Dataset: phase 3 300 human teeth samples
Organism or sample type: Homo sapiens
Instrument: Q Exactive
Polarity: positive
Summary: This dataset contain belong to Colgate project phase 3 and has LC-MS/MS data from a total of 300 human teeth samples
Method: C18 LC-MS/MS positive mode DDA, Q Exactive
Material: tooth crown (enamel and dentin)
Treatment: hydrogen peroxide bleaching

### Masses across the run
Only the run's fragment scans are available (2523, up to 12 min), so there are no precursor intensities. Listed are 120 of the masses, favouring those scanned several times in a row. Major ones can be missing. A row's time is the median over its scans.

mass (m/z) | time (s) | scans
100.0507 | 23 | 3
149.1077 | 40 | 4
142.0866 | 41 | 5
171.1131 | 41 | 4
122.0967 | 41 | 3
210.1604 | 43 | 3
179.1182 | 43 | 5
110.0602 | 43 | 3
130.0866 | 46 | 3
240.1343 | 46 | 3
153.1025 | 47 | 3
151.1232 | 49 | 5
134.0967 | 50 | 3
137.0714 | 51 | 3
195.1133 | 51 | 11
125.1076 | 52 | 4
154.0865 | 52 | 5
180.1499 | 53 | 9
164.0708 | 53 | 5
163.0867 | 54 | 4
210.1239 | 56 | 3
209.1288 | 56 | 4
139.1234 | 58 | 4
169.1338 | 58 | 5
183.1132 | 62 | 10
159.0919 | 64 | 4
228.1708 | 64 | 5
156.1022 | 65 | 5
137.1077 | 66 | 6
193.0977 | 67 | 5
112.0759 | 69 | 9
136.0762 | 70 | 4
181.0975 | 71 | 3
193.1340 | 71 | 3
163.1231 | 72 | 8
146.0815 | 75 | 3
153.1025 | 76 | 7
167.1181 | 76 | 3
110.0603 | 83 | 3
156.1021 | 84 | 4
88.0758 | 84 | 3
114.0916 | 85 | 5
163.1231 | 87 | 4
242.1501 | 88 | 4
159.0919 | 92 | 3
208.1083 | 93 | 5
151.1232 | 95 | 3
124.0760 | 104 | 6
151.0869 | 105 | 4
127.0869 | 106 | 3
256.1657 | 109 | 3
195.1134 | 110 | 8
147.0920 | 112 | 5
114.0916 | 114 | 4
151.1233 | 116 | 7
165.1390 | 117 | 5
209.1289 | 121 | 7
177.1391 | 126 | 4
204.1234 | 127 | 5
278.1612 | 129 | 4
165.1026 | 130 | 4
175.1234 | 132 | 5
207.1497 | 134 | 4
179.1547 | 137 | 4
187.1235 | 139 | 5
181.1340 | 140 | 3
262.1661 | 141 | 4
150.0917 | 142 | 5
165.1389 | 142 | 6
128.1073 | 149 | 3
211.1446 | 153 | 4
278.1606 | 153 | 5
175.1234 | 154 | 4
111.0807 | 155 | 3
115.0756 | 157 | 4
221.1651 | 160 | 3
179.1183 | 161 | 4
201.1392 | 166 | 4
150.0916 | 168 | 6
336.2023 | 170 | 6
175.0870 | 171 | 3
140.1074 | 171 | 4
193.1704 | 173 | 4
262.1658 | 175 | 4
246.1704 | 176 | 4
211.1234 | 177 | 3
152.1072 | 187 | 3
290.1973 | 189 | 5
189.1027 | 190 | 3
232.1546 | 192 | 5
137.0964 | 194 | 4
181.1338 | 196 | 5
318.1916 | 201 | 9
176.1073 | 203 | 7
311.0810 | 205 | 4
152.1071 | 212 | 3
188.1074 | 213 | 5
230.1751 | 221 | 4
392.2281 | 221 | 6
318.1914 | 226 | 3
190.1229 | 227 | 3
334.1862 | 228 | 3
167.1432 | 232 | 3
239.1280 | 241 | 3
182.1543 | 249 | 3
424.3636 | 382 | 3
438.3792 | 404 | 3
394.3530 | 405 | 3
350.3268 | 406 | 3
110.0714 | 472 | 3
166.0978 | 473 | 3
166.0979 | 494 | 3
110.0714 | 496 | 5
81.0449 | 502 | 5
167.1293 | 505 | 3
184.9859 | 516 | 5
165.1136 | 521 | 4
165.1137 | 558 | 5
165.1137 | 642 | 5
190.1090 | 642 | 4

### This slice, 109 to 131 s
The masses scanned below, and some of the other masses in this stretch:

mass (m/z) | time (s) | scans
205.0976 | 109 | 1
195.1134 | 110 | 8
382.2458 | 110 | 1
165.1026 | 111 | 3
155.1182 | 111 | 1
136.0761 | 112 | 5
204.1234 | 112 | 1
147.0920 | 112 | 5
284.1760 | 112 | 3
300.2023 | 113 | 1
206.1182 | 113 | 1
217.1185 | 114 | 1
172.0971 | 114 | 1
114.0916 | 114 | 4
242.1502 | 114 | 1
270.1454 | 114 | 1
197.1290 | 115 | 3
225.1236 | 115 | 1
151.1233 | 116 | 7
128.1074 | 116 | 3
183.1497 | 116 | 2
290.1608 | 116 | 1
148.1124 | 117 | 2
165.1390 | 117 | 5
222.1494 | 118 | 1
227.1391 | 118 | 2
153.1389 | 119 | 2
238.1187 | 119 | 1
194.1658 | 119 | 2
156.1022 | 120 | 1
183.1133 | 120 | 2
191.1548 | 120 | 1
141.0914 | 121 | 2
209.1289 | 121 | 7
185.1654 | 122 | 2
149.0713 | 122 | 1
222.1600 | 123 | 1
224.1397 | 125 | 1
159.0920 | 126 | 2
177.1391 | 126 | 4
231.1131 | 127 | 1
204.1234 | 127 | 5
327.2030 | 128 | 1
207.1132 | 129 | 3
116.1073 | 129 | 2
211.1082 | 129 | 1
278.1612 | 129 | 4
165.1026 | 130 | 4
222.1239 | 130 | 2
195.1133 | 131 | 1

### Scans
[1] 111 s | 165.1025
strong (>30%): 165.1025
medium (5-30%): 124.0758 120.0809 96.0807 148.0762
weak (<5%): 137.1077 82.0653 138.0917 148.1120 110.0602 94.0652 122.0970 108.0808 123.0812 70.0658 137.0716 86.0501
Composition C9H13N2O+; not identified further.
Peak formulas, by exact mass: 70.0658: C4H8N+ (loss of C5H5NO) | 82.0653: C5H8N+ (loss of C4H5NO) | 94.0652: C6H8N+ (loss of C3H5NO) | 96.0807: C6H10N+ (loss of C3H3NO) | 108.0808: C7H10N+ (loss of C2H3NO) | 110.0602: C6H8NO+ (loss of C3H5N) | 120.0809: C8H10N+ (loss of CH3NO) | 122.0970: C8H12N+ (loss of HNCO) | 123.0812: C8H11O+ (loss of CH2N2) | 124.0758: C7H10NO+ (loss of C2H3N) | 137.0716: C7H9N2O+ (loss of C2H4) | 137.1077: C8H13N2+ (loss of CO) | 138.0917: C8H12NO+ (loss of HCN) | 148.0762: C9H10NO+ (loss of NH3) | 165.1025: C9H13N2O+ (precursor)

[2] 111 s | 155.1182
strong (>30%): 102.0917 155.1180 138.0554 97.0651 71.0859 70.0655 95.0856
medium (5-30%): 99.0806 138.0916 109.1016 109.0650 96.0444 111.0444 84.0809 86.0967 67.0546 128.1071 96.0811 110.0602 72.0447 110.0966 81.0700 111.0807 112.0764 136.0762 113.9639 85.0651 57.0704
Composition C8H15N2O+; not identified further.
Peak formulas, by exact mass: 57.0704: C4H9+ (loss of C4H6N2O) | 67.0546: C5H7+ (loss of C3H8N2O) | 70.0655: C4H8N+ (loss of C4H7NO) | 71.0859: C5H11+ (loss of C3H4N2O) | 72.0447: C3H6NO+ (loss of C5H9N) | 81.0700: C6H9+ (loss of C2H6N2O) | 84.0809: C5H10N+ (loss of C3H5NO) | 85.0651: C5H9O+ (loss of C3H6N2) | 86.0967: C5H12N+ (loss of C3H3NO) | 95.0856: C7H11+ (loss of CH4N2O) | 96.0444: C5H6NO+ (loss of C3H9N) | 96.0811: C6H10N+ (loss of C2H5NO) | 97.0651: C6H9O+ (loss of C2H6N2) | 99.0806: C6H11O+ (loss of C2H4N2) | 102.0917: C5H12NO+ (loss of C3H3N) | 109.0650: C7H9O+ (loss of CH6N2) | 110.0602: C6H8NO+ (loss of C2H7N) | 110.0966: C7H12N+ (loss of CH3NO) | 111.0807: C7H11O+ (loss of CH4N2) | 112.0764: C6H10NO+ (loss of C2H5N) | 128.1071: C7H14NO+ (loss of HCN) | 138.0916: C8H12NO+ (loss of NH3) | 155.1180: C8H15N2O+ (precursor)

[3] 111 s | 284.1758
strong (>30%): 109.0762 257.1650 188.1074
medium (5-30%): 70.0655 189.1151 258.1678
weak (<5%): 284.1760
Composition C17H22N3O+; not identified further.
Peak formulas, by exact mass: 70.0655: C4H8N+ | 109.0762: C6H9N2+ | 188.1074: C12H14NO+ (loss of C5H8N2) | 189.1151: C12H15NO+• | 257.1650: C16H21N2O+ (loss of HCN) | 284.1760: C17H22N3O+ (precursor)

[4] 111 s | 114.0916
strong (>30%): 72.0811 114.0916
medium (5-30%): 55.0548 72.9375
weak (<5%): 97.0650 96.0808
Composition C6H12NO+; not identified further.
Peak formulas, by exact mass: 55.0548: C4H7+ (loss of C2H5NO) | 72.0811: C4H10N+ (loss of C2H2O) | 96.0808: C6H10N+ (loss of H2O) | 97.0650: C6H9O+ (loss of NH3) | 114.0916: C6H12NO+ (precursor)

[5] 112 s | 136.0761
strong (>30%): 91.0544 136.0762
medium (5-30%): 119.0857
Composition C8H10NO+; not identified further.
Peak formulas, by exact mass: 91.0544: C7H7+ (loss of CH3NO) | 136.0762: C8H10NO+ (precursor)

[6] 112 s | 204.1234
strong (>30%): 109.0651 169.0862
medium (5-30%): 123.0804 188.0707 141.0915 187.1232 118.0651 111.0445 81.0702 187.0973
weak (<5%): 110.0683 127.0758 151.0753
Composition C9H18NO4+; not identified further. Class: Lactones.
Peak formulas, by exact mass: 81.0702: C6H9+ | 109.0651: C7H9O+ | 111.0445: C6H7O2+ | 123.0804: C8H11O+ | 127.0758: C7H11O2+ (loss of C2H7NO2) | 141.0915: C8H13O2+ (loss of CH5NO2) | 151.0753: C9H11O2+ (loss of 2 H2O + NH3) | 169.0862: C9H13O3+ (loss of H2O + NH3) | 187.0973: C9H15O4+ (loss of NH3)

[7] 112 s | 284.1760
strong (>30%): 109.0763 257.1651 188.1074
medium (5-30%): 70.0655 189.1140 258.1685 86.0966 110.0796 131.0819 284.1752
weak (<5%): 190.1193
Composition C17H22N3O+; not identified further.
Peak formulas, by exact mass: 70.0655: C4H8N+ | 86.0966: C5H12N+ | 109.0763: C6H9N2+ | 188.1074: C12H14NO+ (loss of C5H8N2) | 257.1651: C16H21N2O+ (loss of HCN) | 284.1752: C17H22N3O+ (precursor)

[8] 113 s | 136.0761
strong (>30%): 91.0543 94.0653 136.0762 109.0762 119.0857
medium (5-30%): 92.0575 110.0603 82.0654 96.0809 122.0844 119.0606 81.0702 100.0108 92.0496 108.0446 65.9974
Composition C8H10NO+; not identified further.
Peak formulas, by exact mass: 65.9974: C3NO+ (loss of C5H10) | 81.0702: C6H9+ (loss of C2HNO) | 82.0654: C5H8N+ (loss of C3H2O) | 91.0543: C7H7+ (loss of CH3NO) | 92.0496: C6H6N+ (loss of C2H4O) | 94.0653: C6H8N+ (loss of C2H2O) | 108.0446: C6H6NO+ (loss of C2H4) | 110.0603: C6H8NO+ (loss of C2H2) | 136.0762: C8H10NO+ (precursor)

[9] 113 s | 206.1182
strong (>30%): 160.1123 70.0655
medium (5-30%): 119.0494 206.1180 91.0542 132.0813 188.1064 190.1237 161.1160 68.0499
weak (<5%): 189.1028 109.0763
C12H16NO2+; most likely C12H15NO2 as [M+H]+. No structure assigned.
Candidates for C12H15NO2 [M+H]+, with the chance of each: (3-methylphenyl) pyrrolidine-2-carboxylate, Cc1cccc(OC(=O)C2CCCN2)c1 0.05 | O=C(C1CCCN1)C(O)c1ccccc1 (in silico) 0.05 | other 0.90
Peak formulas, by exact mass: 68.0499: C4H6N+ | 70.0655: C4H8N+ | 91.0542: C7H7+ | 119.0494: C8H7O+ (loss of C4H9NO) | 132.0813: C9H10N+ (loss of C3H6O2) | 160.1123: C11H14N+ (loss of CH2O2) | 188.1064: C12H14NO+ (loss of H2O) | 206.1180: C12H16NO2+ (precursor)

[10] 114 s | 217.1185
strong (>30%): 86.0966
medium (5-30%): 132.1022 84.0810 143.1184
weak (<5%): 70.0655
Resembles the [M+H]+ spectrum of Gly-Leu (CC(C)CC(NC(=O)CN)C(=O)O, m/z 189.1234); the precursor differs by +CO. 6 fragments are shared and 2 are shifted. Formula C9H16N2O4, [M+H]+. Treat the relationship as a lead only.
Peak formulas, by exact mass: 84.0810: C5H10N+ | 86.0966: C5H12N+ | 132.1022: C6H14NO2+ (loss of C3H3NO2) | 143.1184: C7H15N2O+ (loss of C2H2O3)

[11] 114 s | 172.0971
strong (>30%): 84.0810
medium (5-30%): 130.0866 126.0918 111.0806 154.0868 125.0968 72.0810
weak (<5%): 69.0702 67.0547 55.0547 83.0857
C8H14NO3+; most likely C8H13NO3 as [M+H]+. No structure assigned. Class: Carboxylic acids and derivatives.
Peak formulas, by exact mass: 55.0547: C4H7+ | 67.0547: C5H7+ | 69.0702: C5H9+ | 72.0810: C4H10N+ | 83.0857: C6H11+ (loss of C2H3NO3) | 84.0810: C5H10N+ (loss of C3H4O3) | 111.0806: C7H11O+ (loss of CH3NO2) | 126.0918: C7H12NO+ (loss of CH2O2) | 130.0866: C6H12NO2+ (loss of C2H2O) | 154.0868: C8H12NO2+ (loss of H2O)

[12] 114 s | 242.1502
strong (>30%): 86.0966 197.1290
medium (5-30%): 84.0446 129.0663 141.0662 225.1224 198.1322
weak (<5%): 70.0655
[M+H]+ of C11H19N3O3; a weak lead is CC(C)CC1NC(=O)C(CCC(N)=O)NC1=O or something close to it. Class: Carboxylic acids and derivatives.
Peak formulas, by exact mass: 70.0655: C4H8N+ | 84.0446: C4H6NO+ | 86.0966: C5H12N+ | 129.0663: C5H9N2O2+ | 141.0662: C6H9N2O2+ | 197.1290: C10H17N2O2+ (loss of CH3NO)

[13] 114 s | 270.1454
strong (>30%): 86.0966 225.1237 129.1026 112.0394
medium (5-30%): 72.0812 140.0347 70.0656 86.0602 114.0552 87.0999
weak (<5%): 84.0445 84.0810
Ion formula probably C12H20N3O4+.
Peak formulas, by exact mass: 70.0656: C4H8N+ | 72.0812: C4H10N+ | 84.0445: C4H6NO+ | 84.0810: C5H10N+ | 86.0602: C4H8NO+ | 86.0966: C5H12N+ | 112.0394: C5H6NO2+ | 114.0552: C5H8NO2+ | 129.1026: C6H13N2O+ | 140.0347: C6H6NO3+ | 225.1237: C11H17N2O3+ (loss of CH3NO)

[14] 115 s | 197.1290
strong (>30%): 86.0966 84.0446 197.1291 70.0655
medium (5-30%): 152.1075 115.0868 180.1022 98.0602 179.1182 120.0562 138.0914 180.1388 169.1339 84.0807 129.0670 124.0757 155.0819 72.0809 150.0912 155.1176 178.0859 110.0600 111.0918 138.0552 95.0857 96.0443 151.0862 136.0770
Composition C10H17N2O2+; not identified further.
Peak formulas, by exact mass: 70.0655: C4H8N+ | 72.0809: C4H10N+ | 84.0446: C4H6NO+ | 84.0807: C5H10N+ | 86.0966: C5H12N+ | 95.0857: C7H11+ | 96.0443: C5H6NO+ | 98.0602: C5H8NO+ (loss of C5H9NO) | 110.0600: C6H8NO+ (loss of C4H9NO) | 111.0918: C6H11N2+ (loss of C4H6O2) | 115.0868: C5H11N2O+ (loss of C5H6O) | 120.0562: C8H8O+• | 124.0757: C7H10NO+ (loss of C3H7NO) | 129.0670: C5H9N2O2+ (loss of C5H8) | 136.0770: C8H10NO+ (loss of C2H7NO) | 138.0552: C7H8NO2+ (loss of C3H9N) | 138.0914: C8H12NO+ (loss of C2H5NO) | 150.0912: C9H12NO+ (loss of CH5NO) | 151.0862: C8H11N2O+ (loss of C2H6O) | 152.1075: C9H14NO+ (loss of CH3NO) | 155.0819: C7H11N2O2+ (loss of C3H6) | 155.1176: C8H15N2O+ (loss of C2H2O) | 169.1339: C9H17N2O+ (loss of CO) | 179.1182: C10H15N2O+ (loss of H2O) | 180.1022: C10H14NO2+ (loss of NH3) | 197.1291: C10H17N2O2+ (precursor)

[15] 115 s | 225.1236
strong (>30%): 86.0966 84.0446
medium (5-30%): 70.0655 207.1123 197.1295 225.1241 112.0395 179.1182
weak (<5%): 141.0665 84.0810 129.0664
Appears at about the same time as scan 12, and the two masses fit one molecule, C11H19N3O3, as [M+H]+ there and [M+H-NH3]+ here. So this ion is probably C11H17N2O3+.
Peak formulas, by exact mass: 70.0655: C4H8N+ | 84.0446: C4H6NO+ | 84.0810: C5H10N+ | 86.0966: C5H12N+ | 112.0395: C5H6NO2+ | 129.0664: C5H9N2O2+ (loss of C6H8O) | 141.0665: C6H9N2O2+ (loss of C5H8O) | 179.1182: C10H15N2O+ (loss of CH2O2) | 197.1295: C10H17N2O2+ (loss of CO) | 207.1123: C11H15N2O2+ (loss of H2O) | 225.1241: C11H17N2O3+ (precursor)

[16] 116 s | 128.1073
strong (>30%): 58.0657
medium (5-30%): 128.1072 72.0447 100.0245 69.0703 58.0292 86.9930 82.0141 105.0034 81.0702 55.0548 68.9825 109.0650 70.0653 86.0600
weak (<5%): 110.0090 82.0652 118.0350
Composition C7H14NO+; not identified further.
Peak formulas, by exact mass: 55.0548: C4H7+ (loss of C3H7NO) | 58.0292: C2H4NO+ (loss of C5H10) | 58.0657: C3H8N+ (loss of C4H6O) | 69.0703: C5H9+ (loss of C2H5NO) | 70.0653: C4H8N+ (loss of C3H6O) | 72.0447: C3H6NO+ (loss of C4H8) | 81.0702: C6H9+ (loss of CH5NO) | 82.0652: C5H8N+ (loss of C2H6O) | 86.0600: C4H8NO+ (loss of C3H6) | 128.1072: C7H14NO+ (precursor)

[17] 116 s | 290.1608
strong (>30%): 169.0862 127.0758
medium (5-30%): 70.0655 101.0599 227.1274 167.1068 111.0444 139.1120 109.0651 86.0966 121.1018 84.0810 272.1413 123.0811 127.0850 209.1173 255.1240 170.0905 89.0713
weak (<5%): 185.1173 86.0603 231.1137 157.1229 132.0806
Composition C13H24NO6+; not identified further.
Peak formulas, by exact mass: 101.0599: C5H9O2+ | 109.0651: C7H9O+ | 111.0444: C6H7O2+ | 121.1018: C9H13+ | 123.0811: C8H11O+ | 127.0758: C7H11O2+ | 139.1120: C9H15O+ | 157.1229: C9H17O2+ | 167.1068: C10H15O2+ | 169.0862: C9H13O3+ | 185.1173: C10H17O3+ | 209.1173: C12H17O3+ | 227.1274: C12H19O4+ (loss of CH5NO2) | 255.1240: C13H19O5+ (loss of H2O + NH3)

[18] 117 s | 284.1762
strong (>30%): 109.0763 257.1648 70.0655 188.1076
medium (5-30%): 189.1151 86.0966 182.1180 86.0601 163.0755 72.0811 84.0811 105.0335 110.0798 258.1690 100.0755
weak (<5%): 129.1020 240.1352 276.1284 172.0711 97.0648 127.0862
Composition C17H22N3O+; not identified further.
Peak formulas, by exact mass: 70.0655: C4H8N+ | 72.0811: C4H10N+ | 84.0811: C5H10N+ | 86.0601: C4H8NO+ | 86.0966: C5H12N+ | 97.0648: C6H9O+ | 100.0755: C5H10NO+ | 105.0335: C7H5O+ | 109.0763: C6H9N2+ | 127.0862: C6H11N2O+ | 129.1020: C6H13N2O+ | 188.1076: C12H14NO+ (loss of C5H8N2) | 189.1151: C12H15NO+• | 257.1648: C16H21N2O+ (loss of HCN)

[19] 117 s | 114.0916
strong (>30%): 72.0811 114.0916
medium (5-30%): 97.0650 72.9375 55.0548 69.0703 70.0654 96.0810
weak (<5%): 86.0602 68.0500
Composition C6H12NO+; not identified further.
Peak formulas, by exact mass: 55.0548: C4H7+ (loss of C2H5NO) | 68.0500: C4H6N+ (loss of C2H6O) | 69.0703: C5H9+ (loss of CH3NO) | 70.0654: C4H8N+ (loss of C2H4O) | 72.0811: C4H10N+ (loss of C2H2O) | 86.0602: C4H8NO+ (loss of C2H4) | 96.0810: C6H10N+ (loss of H2O) | 97.0650: C6H9O+ (loss of NH3) | 114.0916: C6H12NO+ (precursor)

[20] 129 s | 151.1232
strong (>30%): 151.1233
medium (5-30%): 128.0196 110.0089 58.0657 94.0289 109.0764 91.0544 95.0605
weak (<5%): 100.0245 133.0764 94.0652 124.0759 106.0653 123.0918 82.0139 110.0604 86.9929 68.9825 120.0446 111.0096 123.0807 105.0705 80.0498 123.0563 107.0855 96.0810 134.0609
Composition C9H15N2+; not identified further. This scan alone may not settle the call.

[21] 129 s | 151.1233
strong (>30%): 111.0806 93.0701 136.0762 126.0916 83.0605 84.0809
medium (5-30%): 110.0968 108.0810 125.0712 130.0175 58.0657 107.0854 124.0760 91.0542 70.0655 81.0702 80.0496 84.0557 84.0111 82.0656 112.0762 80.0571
Composition C9H15N2+; not identified further. This scan alone may not settle the call. Much of the strong signal is not assigned to this ion.

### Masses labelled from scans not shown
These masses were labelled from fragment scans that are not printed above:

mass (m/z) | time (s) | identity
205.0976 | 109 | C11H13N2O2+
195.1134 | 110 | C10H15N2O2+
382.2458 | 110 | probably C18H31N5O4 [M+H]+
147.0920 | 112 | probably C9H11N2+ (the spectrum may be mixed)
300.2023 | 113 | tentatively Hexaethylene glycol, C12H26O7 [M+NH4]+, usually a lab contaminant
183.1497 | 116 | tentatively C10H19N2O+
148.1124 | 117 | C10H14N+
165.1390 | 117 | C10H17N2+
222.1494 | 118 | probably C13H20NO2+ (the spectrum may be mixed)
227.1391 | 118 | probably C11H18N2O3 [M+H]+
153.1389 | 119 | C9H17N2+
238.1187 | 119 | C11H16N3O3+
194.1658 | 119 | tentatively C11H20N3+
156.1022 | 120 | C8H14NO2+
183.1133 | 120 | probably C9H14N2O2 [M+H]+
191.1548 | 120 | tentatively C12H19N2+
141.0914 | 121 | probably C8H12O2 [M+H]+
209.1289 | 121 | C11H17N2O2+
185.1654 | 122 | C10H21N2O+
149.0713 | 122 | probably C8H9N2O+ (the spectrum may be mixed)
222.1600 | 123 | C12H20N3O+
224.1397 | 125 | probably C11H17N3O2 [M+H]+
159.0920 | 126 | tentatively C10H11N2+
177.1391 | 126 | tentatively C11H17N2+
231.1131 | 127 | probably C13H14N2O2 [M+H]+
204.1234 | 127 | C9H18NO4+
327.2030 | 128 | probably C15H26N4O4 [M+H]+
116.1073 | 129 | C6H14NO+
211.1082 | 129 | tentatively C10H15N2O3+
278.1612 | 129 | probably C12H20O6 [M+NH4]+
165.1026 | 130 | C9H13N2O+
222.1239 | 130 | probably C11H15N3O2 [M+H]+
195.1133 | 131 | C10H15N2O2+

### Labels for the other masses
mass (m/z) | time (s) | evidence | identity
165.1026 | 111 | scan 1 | C9H13N2O+
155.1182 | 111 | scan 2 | C8H15N2O+
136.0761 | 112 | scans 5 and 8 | C8H10NO+
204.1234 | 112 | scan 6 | C9H18NO4+
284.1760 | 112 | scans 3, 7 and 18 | C17H22N3O+
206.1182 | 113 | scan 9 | probably C12H15NO2 [M+H]+
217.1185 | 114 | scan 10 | probably C9H16N2O4 [M+H]+
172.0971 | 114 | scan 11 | probably C8H13NO3 [M+H]+
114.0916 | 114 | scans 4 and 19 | C6H12NO+
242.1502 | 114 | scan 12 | tentatively CC(C)CC1NC(=O)C(CCC(N)=O)NC1=O or an isomer, C11H19N3O3 [M+H]+
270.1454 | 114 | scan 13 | tentatively C12H20N3O4+
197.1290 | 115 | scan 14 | C10H17N2O2+
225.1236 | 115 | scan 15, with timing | probably [M+H-NH3]+ of the molecule that gives 242.1502 (tentatively CC(C)CC1NC(=O)C(CCC(N)=O)NC1=O or an isomer)
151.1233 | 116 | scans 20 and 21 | probably C9H15N2+
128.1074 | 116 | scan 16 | C7H14NO+
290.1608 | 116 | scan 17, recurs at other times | C13H24NO6+ (perhaps background, or a peak's tail)
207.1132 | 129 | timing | probably [M+H-NH3]+ of the molecule that gives 224.1397 (C11H17N3O2)

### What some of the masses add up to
- At 114 s, 2 masses probably come from one molecule, tentatively CC(C)CC1NC(=O)C(CCC(N)=O)NC1=O or an isomer (C11H19N3O3): 242.1502 [M+H]+ and 225.1236 [M+H-NH3]+.
- At 125 s, 2 masses probably come from one molecule, C11H17N3O2: 224.1397 [M+H]+ and 207.1132 [M+H-NH3]+.